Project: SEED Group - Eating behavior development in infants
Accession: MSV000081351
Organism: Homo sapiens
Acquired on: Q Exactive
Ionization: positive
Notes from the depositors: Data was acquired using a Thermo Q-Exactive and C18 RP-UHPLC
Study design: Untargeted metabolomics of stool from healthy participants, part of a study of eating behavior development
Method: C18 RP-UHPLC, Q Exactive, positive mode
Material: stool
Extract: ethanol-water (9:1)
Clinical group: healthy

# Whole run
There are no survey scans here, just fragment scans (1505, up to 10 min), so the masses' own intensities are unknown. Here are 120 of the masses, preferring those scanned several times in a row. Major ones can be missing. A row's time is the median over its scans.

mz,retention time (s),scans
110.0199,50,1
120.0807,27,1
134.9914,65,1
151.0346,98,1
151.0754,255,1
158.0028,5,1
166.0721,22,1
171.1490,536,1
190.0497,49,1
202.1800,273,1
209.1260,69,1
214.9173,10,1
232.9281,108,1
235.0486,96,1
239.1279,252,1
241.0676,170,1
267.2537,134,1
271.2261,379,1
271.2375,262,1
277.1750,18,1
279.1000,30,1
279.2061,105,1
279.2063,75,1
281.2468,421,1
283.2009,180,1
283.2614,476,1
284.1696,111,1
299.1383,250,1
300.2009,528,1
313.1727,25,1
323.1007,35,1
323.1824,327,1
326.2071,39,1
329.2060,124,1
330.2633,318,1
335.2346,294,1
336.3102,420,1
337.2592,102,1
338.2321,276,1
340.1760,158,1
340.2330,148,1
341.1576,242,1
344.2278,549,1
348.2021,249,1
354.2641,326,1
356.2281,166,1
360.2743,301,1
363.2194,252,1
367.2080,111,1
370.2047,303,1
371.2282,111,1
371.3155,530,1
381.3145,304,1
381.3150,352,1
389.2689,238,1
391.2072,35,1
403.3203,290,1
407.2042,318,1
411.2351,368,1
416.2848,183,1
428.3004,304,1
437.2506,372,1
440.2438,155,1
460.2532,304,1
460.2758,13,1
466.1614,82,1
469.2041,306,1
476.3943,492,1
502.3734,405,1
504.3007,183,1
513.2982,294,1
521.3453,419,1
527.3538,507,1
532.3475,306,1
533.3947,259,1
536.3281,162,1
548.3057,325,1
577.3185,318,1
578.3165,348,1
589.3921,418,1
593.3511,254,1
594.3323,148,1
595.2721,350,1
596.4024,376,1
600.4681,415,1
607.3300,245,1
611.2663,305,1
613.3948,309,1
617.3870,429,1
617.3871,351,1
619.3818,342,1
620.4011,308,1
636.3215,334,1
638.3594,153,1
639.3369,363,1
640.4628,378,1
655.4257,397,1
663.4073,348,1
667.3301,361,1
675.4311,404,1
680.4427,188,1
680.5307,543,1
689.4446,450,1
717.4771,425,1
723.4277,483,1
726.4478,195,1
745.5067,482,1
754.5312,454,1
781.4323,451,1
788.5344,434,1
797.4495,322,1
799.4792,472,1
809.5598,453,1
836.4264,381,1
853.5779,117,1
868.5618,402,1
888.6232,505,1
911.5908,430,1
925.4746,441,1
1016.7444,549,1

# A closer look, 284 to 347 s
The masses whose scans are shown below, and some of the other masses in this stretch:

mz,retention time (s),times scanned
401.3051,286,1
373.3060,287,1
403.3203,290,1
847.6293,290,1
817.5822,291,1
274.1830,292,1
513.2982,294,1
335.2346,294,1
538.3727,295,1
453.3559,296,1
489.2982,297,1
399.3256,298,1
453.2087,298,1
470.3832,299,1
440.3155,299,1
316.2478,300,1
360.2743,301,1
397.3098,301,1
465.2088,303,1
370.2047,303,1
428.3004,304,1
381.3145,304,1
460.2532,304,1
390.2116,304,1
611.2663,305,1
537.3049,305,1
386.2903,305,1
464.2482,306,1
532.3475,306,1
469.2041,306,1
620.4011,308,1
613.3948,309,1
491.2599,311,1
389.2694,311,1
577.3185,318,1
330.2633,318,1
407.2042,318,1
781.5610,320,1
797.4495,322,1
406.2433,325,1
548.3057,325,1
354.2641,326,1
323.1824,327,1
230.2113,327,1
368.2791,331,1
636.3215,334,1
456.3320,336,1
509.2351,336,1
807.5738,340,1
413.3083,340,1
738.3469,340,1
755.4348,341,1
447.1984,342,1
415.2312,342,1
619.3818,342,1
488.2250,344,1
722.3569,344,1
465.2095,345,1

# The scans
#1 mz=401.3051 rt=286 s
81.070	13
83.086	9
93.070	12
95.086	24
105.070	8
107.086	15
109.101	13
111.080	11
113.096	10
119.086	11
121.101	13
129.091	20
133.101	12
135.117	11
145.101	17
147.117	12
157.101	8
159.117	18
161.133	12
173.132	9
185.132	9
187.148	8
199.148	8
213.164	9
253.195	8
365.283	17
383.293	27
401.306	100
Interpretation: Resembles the [M+H-H2O]+ spectrum of Deoxycholic acid (CC(CCC(=O)O)C1CCC2C3CCC4CC(O)CCC4(C)C3CC(O)C12C, m/z 375.2894); the precursor differs by +C2H2. Ion formula C26H41O3+. The link is tentative.
Peak assignments:
401.306 precursor
383.293 C26H39O2+ loss of H2O
365.283 C26H37O+ loss of 2 H2O
213.164 C16H21+
199.148 C15H19+
187.148 C14H19+
185.132 C14H17+
173.132 C13H17+
161.133 C12H17+
159.117 C12H15+
157.101 C12H13+
147.117 C11H15+
145.101 C11H13+
135.117 C10H15+
121.101 C9H13+
119.086 C9H11+
111.080 C7H11O+
109.101 C8H13+
107.086 C8H11+
105.070 C8H9+
95.086 C7H11+
93.070 C7H9+
83.086 C6H11+
81.070 C6H9+

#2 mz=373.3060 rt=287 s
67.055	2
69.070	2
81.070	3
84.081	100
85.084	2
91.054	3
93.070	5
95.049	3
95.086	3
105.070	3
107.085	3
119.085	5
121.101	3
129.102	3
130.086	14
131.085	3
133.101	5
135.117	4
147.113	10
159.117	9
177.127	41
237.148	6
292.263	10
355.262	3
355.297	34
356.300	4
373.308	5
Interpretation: Tentative composition C20H41N2O4+. This scan alone may not settle the call. (p = 0.60).
Peak assignments:
373.308 precursor
355.297 C20H39N2O3+ loss of H2O
292.263 C19H34NO+
177.127 C12H17O+
159.117 C12H15+
147.113 C6H15N2O2+
135.117 C10H15+
130.086 C6H12NO2+
119.085 C9H11+
93.070 C7H9+
84.081 C5H10N+

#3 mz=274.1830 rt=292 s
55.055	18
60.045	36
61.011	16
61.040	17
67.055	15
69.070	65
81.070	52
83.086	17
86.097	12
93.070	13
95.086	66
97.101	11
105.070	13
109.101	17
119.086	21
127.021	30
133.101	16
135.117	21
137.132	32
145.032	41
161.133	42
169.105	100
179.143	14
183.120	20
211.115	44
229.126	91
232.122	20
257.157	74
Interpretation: The ion is C14H28NO2S+. (p = 0.93).
Peak assignments:
257.157 C14H25O2S+ loss of NH3
229.126 C12H21O2S+ loss of C2H7N
211.115 C12H19OS+
183.120 C11H19S+ loss of C3H9NO2
179.143 C12H19O+
169.105 C10H17S+
161.133 C12H17+
145.032 C6H9O2S+
137.132 C10H17+
135.117 C10H15+
127.021 C6H7OS+
119.086 C9H11+
109.101 C8H13+
105.070 C8H9+
97.101 C7H13+
95.086 C7H11+
93.070 C7H9+
86.097 C5H12N+
83.086 C6H11+
81.070 C6H9+
69.070 C5H9+
67.055 C5H7+
61.011 C2H5S+
60.045 C2H6NO+
55.055 C4H7+

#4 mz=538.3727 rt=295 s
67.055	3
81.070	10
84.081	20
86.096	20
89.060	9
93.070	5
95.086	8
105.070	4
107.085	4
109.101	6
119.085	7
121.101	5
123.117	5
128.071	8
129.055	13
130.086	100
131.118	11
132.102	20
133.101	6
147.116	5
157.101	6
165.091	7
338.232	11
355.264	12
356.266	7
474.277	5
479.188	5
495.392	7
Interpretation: C30H52NO7+; most likely C30H51NO7 as [M+H]+. No structure assigned. This scan alone may not settle the call. (p = 0.74).
Peak assignments:
338.232 C19H32NO4+
165.091 C10H13O2+
157.101 C12H13+
147.116 C11H15+
132.102 C6H14NO2+
130.086 C6H12NO2+
129.055 C6H9O3+
128.071 C6H10NO2+
123.117 C9H15+
121.101 C9H13+
119.085 C9H11+
109.101 C8H13+
107.085 C8H11+
105.070 C8H9+
95.086 C7H11+
93.070 C7H9+
86.096 C5H12N+
84.081 C5H10N+
81.070 C6H9+

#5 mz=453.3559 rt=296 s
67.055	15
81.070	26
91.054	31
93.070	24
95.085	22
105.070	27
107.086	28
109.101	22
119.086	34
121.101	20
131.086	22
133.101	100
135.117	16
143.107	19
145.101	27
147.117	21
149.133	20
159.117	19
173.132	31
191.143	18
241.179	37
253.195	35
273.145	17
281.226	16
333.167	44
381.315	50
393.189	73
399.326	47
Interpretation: Likely 5beta-cholestane-3alpha,7alpha,12alpha,24,26-pentol, CC(CO)C(O)CCC(C)C1CCC2C3C(O)CC4CC(O)CCC4(C)C3CC(O)C12C or a close isomer (C27H48O5, [M+H]+). (p = 0.71). Class: Steroids and steroid derivatives.
Peak assignments:
399.326 C27H43O2+ loss of 3 H2O
381.315 C27H41O+
241.179 C14H25O3+
191.143 C13H19O+
173.132 C13H17+
159.117 C12H15+
149.133 C11H17+
147.117 C11H15+
145.101 C11H13+
143.107 C8H15O2+
135.117 C10H15+
131.086 C10H11+
121.101 C9H13+
119.086 C9H11+
109.101 C8H13+
107.086 C8H11+
105.070 C8H9+
95.085 C7H11+
93.070 C7H9+
91.054 C7H7+
81.070 C6H9+
67.055 C5H7+

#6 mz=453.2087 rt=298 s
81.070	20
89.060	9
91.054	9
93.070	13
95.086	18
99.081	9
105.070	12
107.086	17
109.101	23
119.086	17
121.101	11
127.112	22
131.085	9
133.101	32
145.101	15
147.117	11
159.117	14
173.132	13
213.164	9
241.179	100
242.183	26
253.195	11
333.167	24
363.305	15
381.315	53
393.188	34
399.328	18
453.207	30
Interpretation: C21H34NaO9+; most likely C21H34O9 as [M+Na]+. No structure assigned. (p = 0.94).
Peak assignments:
453.207 precursor
393.188 C19H30NaO7+ loss of C2H4O2
333.167 C17H26NaO5+
253.195 C19H25+
241.179 C14H25O3+
213.164 C16H21+
173.132 C13H17+
159.117 C12H15+
147.117 C11H15+
145.101 C11H13+
131.085 C10H11+
127.112 C8H15O+
121.101 C9H13+
119.086 C9H11+
109.101 C8H13+
107.086 C8H11+
105.070 C8H9+
99.081 C6H11O+
95.086 C7H11+
93.070 C7H9+
91.054 C7H7+
89.060 C4H9O2+
81.070 C6H9+

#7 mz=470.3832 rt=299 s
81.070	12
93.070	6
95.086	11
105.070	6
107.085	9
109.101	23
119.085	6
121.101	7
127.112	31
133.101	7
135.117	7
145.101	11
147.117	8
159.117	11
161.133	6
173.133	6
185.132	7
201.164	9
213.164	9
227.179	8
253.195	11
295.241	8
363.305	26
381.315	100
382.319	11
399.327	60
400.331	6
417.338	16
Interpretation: Elutes with scan 5, and together they fit one molecule, C27H48O5, as [M+H]+ there and [M+NH4]+ here. That would make the ion C27H52NO5+.
Peak assignments:
399.327 C27H43O2+
381.315 C27H41O+
253.195 C19H25+
227.179 C17H23+
213.164 C16H21+
201.164 C15H21+
185.132 C14H17+
173.133 C13H17+
161.133 C12H17+
159.117 C12H15+
147.117 C11H15+
145.101 C11H13+
135.117 C10H15+
127.112 C8H15O+
121.101 C9H13+
119.085 C9H11+
109.101 C8H13+
107.085 C8H11+
105.070 C8H9+
95.086 C7H11+
93.070 C7H9+
81.070 C6H9+
Structure candidates for C27H48O5 [M+NH4]+, most likely first:
0.14 5beta-Bufol, CC(CCCC(C)(O)CO)C1CCC2C3C(O)CC4CC(O)CCC4(C)C3CC(O)C12C
0.08 5b-Cholestane-3a,7a,12a,24,25-pentol, CC(CCC(O)C(C)(C)O)C1CCC2C3C(O)CC4CC(O)CCC4(C)C3CC(O)C12C
0.05 5b-Cholestane-3a,7a,12a,23R,25-pentol, CC(CC(O)CC(C)(C)O)C1CCC2C3C(O)CC4CC(O)CCC4(C)C3CC(O)C12C
0.04 5beta-cholestane-3alpha,7alpha,12alpha,24,26-pentol, CC(CO)C(O)CCC(C)C1CCC2C3C(O)CC4CC(O)CCC4(C)C3CC(O)C12C
0.69 not listed

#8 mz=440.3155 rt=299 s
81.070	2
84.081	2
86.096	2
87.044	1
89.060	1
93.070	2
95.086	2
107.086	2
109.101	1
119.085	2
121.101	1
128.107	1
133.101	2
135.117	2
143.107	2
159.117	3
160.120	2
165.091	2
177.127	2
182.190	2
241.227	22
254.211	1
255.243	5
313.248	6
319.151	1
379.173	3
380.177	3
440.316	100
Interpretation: Tentative composition C28H42NO3+.

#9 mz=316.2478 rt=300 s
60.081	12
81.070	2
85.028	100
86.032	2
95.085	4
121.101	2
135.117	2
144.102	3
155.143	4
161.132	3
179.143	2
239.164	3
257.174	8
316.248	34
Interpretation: Lipid CAR 10:0 (C17H33NO4, [M+H]+), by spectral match.
Peak assignments:
316.248 precursor
257.174 C14H25O4+ loss of C3H9N
155.143 C10H19O+
144.102 C7H14NO2+
95.085 C7H11+
85.028 C4H5O2+
81.070 C6H9+
60.081 C3H10N+

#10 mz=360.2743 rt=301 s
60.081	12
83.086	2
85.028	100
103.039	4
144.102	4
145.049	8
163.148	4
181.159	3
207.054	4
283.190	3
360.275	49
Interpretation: Level 3: CAR 12:0;O | C19H37NO5 | [M+H]+. The places of the oxygens and of any double bond are not determined.
Peak assignments:
360.275 precursor
145.049 C6H9O4+
85.028 C4H5O2+
60.081 C3H10N+

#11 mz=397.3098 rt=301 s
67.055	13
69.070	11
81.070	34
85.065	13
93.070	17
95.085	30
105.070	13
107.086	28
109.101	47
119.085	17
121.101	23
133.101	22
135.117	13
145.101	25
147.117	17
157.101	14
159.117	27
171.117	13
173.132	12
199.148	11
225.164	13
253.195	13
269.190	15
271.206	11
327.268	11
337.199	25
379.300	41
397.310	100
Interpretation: The ion is C27H41O2+. (p = 1.00).
Peak assignments:
397.310 precursor
379.300 C27H39O+ loss of H2O
327.268 C23H35O+ loss of C4H6O
271.206 C19H27O+
269.190 C19H25O+
253.195 C19H25+
225.164 C17H21+
199.148 C15H19+
173.132 C13H17+
171.117 C13H15+
159.117 C12H15+
157.101 C12H13+
147.117 C11H15+
145.101 C11H13+
135.117 C10H15+
121.101 C9H13+
119.085 C9H11+
109.101 C8H13+
107.086 C8H11+
105.070 C8H9+
95.085 C7H11+
93.070 C7H9+
85.065 C5H9O+
81.070 C6H9+
69.070 C5H9+
67.055 C5H7+

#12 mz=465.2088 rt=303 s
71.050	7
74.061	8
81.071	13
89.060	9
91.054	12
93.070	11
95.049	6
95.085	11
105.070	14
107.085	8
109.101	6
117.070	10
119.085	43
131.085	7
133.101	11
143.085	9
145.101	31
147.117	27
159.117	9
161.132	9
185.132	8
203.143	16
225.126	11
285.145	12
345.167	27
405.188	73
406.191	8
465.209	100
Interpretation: C22H34NaO9+; most likely C22H34O9 as [M+Na]+. No structure assigned. (p = 0.98).
Peak assignments:
465.209 precursor
405.188 C20H30NaO7+ loss of C2H4O2
345.167 C18H26NaO5+
285.145 C16H22NaO3+
225.126 C14H18NaO+
203.143 C14H19O+
185.132 C14H17+
161.132 C12H17+
159.117 C12H15+
147.117 C11H15+
145.101 C11H13+
143.085 C11H11+
131.085 C10H11+
119.085 C9H11+
117.070 C9H9+
109.101 C8H13+
107.085 C8H11+
105.070 C8H9+
95.085 C7H11+
95.049 C6H7O+
93.070 C7H9+
91.054 C7H7+
89.060 C4H9O2+
81.071 C6H9+

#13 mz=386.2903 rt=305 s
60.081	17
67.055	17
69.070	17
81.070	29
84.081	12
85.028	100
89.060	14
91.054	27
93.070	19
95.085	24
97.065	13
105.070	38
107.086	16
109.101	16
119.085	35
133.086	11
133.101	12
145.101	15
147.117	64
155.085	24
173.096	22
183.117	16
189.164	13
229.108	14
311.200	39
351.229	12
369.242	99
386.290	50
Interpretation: Lipid: CAR 14:1;O (C21H39NO5, [M+H]+).
Peak assignments:
386.290 precursor
189.164 C14H21+
183.117 C14H15+
173.096 C12H13O+
155.085 C12H11+
147.117 C11H15+
145.101 C11H13+
119.085 C9H11+
109.101 C8H13+
107.086 C8H11+
105.070 C8H9+
97.065 C6H9O+
95.085 C7H11+
93.070 C7H9+
91.054 C7H7+
85.028 C4H5O2+
84.081 C5H10N+
81.070 C6H9+
69.070 C5H9+
67.055 C5H7+
60.081 C3H10N+

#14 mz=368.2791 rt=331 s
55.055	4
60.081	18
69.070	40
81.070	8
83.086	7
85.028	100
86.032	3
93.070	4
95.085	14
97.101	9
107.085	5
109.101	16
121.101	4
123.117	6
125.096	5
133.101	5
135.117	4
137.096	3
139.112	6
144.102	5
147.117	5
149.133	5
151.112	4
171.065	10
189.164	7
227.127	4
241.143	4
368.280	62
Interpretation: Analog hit: CAR 18:2 | [M+H]+ | delta -56.0626 | -C4H8. Formula C21H37NO4, [M+H]+. Reads as C4H8 fewer (shorter chain). The scaffold is a hypothesis.
Peak assignments:
368.280 precursor
189.164 C14H21+
147.117 C11H15+
144.102 C7H14NO2+
123.117 C9H15+
121.101 C9H13+
109.101 C8H13+
97.101 C7H13+
95.085 C7H11+
85.028 C4H5O2+
83.086 C6H11+
81.070 C6H9+
69.070 C5H9+
60.081 C3H10N+
55.055 C4H7+

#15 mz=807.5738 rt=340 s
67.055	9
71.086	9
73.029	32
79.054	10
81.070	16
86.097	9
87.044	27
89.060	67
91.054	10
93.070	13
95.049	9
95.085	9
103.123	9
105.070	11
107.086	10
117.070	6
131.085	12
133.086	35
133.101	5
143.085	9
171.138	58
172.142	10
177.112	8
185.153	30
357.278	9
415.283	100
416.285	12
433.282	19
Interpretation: The ion is C48H80NaO8+. (p = 0.95).
Peak assignments:
357.278 C24H37O2+
185.153 C11H21O2+
171.138 C10H19O2+
143.085 C11H11+
131.085 C10H11+
117.070 C9H9+
107.086 C8H11+
105.070 C8H9+
95.085 C7H11+
95.049 C6H7O+
93.070 C7H9+
91.054 C7H7+
87.044 C4H7O2+
81.070 C6H9+
79.054 C6H7+
73.029 C3H5O2+
71.086 C5H11+
67.055 C5H7+

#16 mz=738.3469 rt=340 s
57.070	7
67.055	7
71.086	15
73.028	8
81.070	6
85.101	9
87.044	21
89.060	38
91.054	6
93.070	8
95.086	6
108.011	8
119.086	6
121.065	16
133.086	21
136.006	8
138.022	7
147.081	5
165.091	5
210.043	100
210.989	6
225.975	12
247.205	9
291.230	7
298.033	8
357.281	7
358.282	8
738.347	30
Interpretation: By mass alone: 119.086 C9H11+, 95.086 C7H11+, 93.070 C7H9+, 91.054 C7H7+, 89.060 C4H9O2+, 87.044 C4H7O2+, 85.101 C6H13+, 81.070 C6H9+, 73.028 C3H5O2+, 71.086 C5H11+, 67.055 C5H7+, 57.070 C4H9+. Commonly read as 89.060 (polyethylene glycol unit), though other structures fit. Formula: undetermined. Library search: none.

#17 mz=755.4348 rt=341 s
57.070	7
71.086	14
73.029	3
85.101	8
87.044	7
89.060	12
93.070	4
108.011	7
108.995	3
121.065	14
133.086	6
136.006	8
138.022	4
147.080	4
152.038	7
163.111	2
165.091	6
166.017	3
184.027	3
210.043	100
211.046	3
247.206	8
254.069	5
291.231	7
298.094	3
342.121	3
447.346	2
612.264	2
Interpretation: By mass alone: 121.065 C8H9O+, 89.060 C4H9O2+, 87.044 C4H7O2+, 85.101 C6H13+, 71.086 C5H11+, 57.070 C4H9+. Formula: undetermined. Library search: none.

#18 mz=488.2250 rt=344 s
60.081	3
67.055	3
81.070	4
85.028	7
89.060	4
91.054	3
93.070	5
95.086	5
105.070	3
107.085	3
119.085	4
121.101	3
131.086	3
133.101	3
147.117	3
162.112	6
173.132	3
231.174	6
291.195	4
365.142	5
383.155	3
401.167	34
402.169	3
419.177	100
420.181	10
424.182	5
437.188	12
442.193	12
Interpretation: By mass alone: 162.112 C7H16NO3+, 85.028 C4H5O2+. Formula candidates: C19H39NO11P+ 0.12. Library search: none.

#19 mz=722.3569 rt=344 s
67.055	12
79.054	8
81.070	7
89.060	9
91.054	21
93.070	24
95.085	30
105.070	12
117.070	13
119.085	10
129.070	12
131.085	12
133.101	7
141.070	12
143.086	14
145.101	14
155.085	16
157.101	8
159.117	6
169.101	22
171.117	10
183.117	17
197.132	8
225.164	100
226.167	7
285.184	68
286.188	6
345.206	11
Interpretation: Formula candidates: C33H56NO16+ 0.68. The first would be C33H52O16 as [M+NH4]+. Under C33H56NO16+: fragment formulas: 345.206 C21H29O4+, 285.184 C19H25O2+, 225.164 C17H21+, 197.132 C15H17+, 183.117 C14H15+, 171.117 C13H15+, 169.101 C13H13+, 159.117 C12H15+, 157.101 C12H13+, 155.085 C12H11+, 145.101 C11H13+, 143.086 C11H11+, 141.070 C11H9+, 131.085 C10H11+, 129.070 C10H9+, 119.085 C9H11+, 117.070 C9H9+, 105.070 C8H9+, 95.085 C7H11+, 93.070 C7H9+, 91.054 C7H7+, 89.060 C4H9O2+, 81.070 C6H9+, 79.054 C6H7+, 67.055 C5H7+. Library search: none.

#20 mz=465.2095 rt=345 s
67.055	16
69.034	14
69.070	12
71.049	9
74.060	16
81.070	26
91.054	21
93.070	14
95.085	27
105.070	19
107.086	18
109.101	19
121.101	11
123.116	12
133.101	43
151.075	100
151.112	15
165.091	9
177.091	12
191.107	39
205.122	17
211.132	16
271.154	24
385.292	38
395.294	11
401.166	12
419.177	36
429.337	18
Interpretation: By mass alone: 123.116 C9H15+, 121.101 C9H13+, 109.101 C8H13+, 107.086 C8H11+, 105.070 C8H9+, 95.085 C7H11+, 93.070 C7H9+, 91.054 C7H7+, 81.070 C6H9+, 74.060 C3H8NO+, 71.049 C4H7O+, 69.070 C5H9+, 69.034 C4H5O+, 67.055 C5H7+. Commonly read as 91.054 (benzyl or tropylium), though other structures fit. Formula candidates: C19H33N2O11+ 0.08. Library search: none.

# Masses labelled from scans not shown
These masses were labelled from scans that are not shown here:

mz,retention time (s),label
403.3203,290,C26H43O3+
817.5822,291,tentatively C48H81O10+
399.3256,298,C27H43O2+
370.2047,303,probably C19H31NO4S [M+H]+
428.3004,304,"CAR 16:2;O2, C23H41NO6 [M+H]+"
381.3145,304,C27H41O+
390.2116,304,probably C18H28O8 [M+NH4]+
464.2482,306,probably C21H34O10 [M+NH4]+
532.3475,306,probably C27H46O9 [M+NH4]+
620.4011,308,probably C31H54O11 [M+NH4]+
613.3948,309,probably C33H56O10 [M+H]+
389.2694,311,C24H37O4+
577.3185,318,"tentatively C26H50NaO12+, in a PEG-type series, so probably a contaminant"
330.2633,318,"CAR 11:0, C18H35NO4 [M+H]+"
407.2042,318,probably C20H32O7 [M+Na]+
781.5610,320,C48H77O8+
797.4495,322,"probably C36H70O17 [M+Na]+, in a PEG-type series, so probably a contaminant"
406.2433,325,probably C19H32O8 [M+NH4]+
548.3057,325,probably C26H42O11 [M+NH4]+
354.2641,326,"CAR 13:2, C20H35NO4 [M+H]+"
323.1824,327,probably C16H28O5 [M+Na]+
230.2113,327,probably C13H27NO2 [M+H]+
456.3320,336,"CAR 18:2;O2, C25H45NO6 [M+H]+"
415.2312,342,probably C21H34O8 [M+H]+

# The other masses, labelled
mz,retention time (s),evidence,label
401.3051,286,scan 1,C26H41O3+
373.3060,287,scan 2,tentatively C20H41N2O4+
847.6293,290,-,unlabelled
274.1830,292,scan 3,C14H28NO2S+
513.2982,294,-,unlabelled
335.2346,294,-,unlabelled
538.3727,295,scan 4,probably C30H51NO7 [M+H]+
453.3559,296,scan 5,"likely 5beta-cholestane-3alpha,7alpha,12alpha,24,26-pentol or an isomer, C27H48O5 [M+H]+"
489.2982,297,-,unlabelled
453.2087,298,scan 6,probably C21H34O9 [M+Na]+
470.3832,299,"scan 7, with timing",probably [M+NH4]+ of the molecule that gives 453.3559 (C27H48O5)
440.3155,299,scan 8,tentatively C28H42NO3+
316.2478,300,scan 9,"putatively CAR 10:0, C17H33NO4 [M+H]+"
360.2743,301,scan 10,"CAR 12:0;O, C19H37NO5 [M+H]+"
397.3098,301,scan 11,C27H41O2+
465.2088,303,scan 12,probably C22H34O9 [M+Na]+
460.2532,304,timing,probably [M+NH4]+ of the molecule that gives 465.2088 (C22H34O9)
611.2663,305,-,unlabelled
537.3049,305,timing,probably [M+Na]+ of the molecule that gives 532.3475 (C27H46O9)
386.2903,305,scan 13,"CAR 14:1;O, C21H39NO5 [M+H]+"
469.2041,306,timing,probably [M+Na]+ of the molecule that gives 464.2482 (C21H34O10)
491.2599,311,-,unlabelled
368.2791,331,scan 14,probably C21H37NO4 [M+H]+
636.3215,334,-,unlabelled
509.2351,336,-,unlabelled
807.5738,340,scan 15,C48H80NaO8+
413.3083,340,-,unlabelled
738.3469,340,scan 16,unlabelled
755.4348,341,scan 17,unlabelled
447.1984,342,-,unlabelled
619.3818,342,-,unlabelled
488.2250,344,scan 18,unlabelled
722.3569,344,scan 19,unlabelled
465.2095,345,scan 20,unlabelled

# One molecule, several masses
- At 296 s, 2 masses probably come from one molecule, likely 5beta-cholestane-3alpha,7alpha,12alpha,24,26-pentol or an isomer (C27H48O5): 453.3559 [M+H]+ and 470.3832 [M+NH4]+.
- At 303 s, 2 masses probably come from one molecule, C22H34O9: 465.2088 [M+Na]+ and 460.2532 [M+NH4]+.
- At 306 s, 2 masses probably come from one molecule, C21H34O10: 464.2482 [M+NH4]+ and 469.2041 [M+Na]+.
- At 306 s, 2 masses probably come from one molecule, C27H46O9: 532.3475 [M+NH4]+ and 537.3049 [M+Na]+.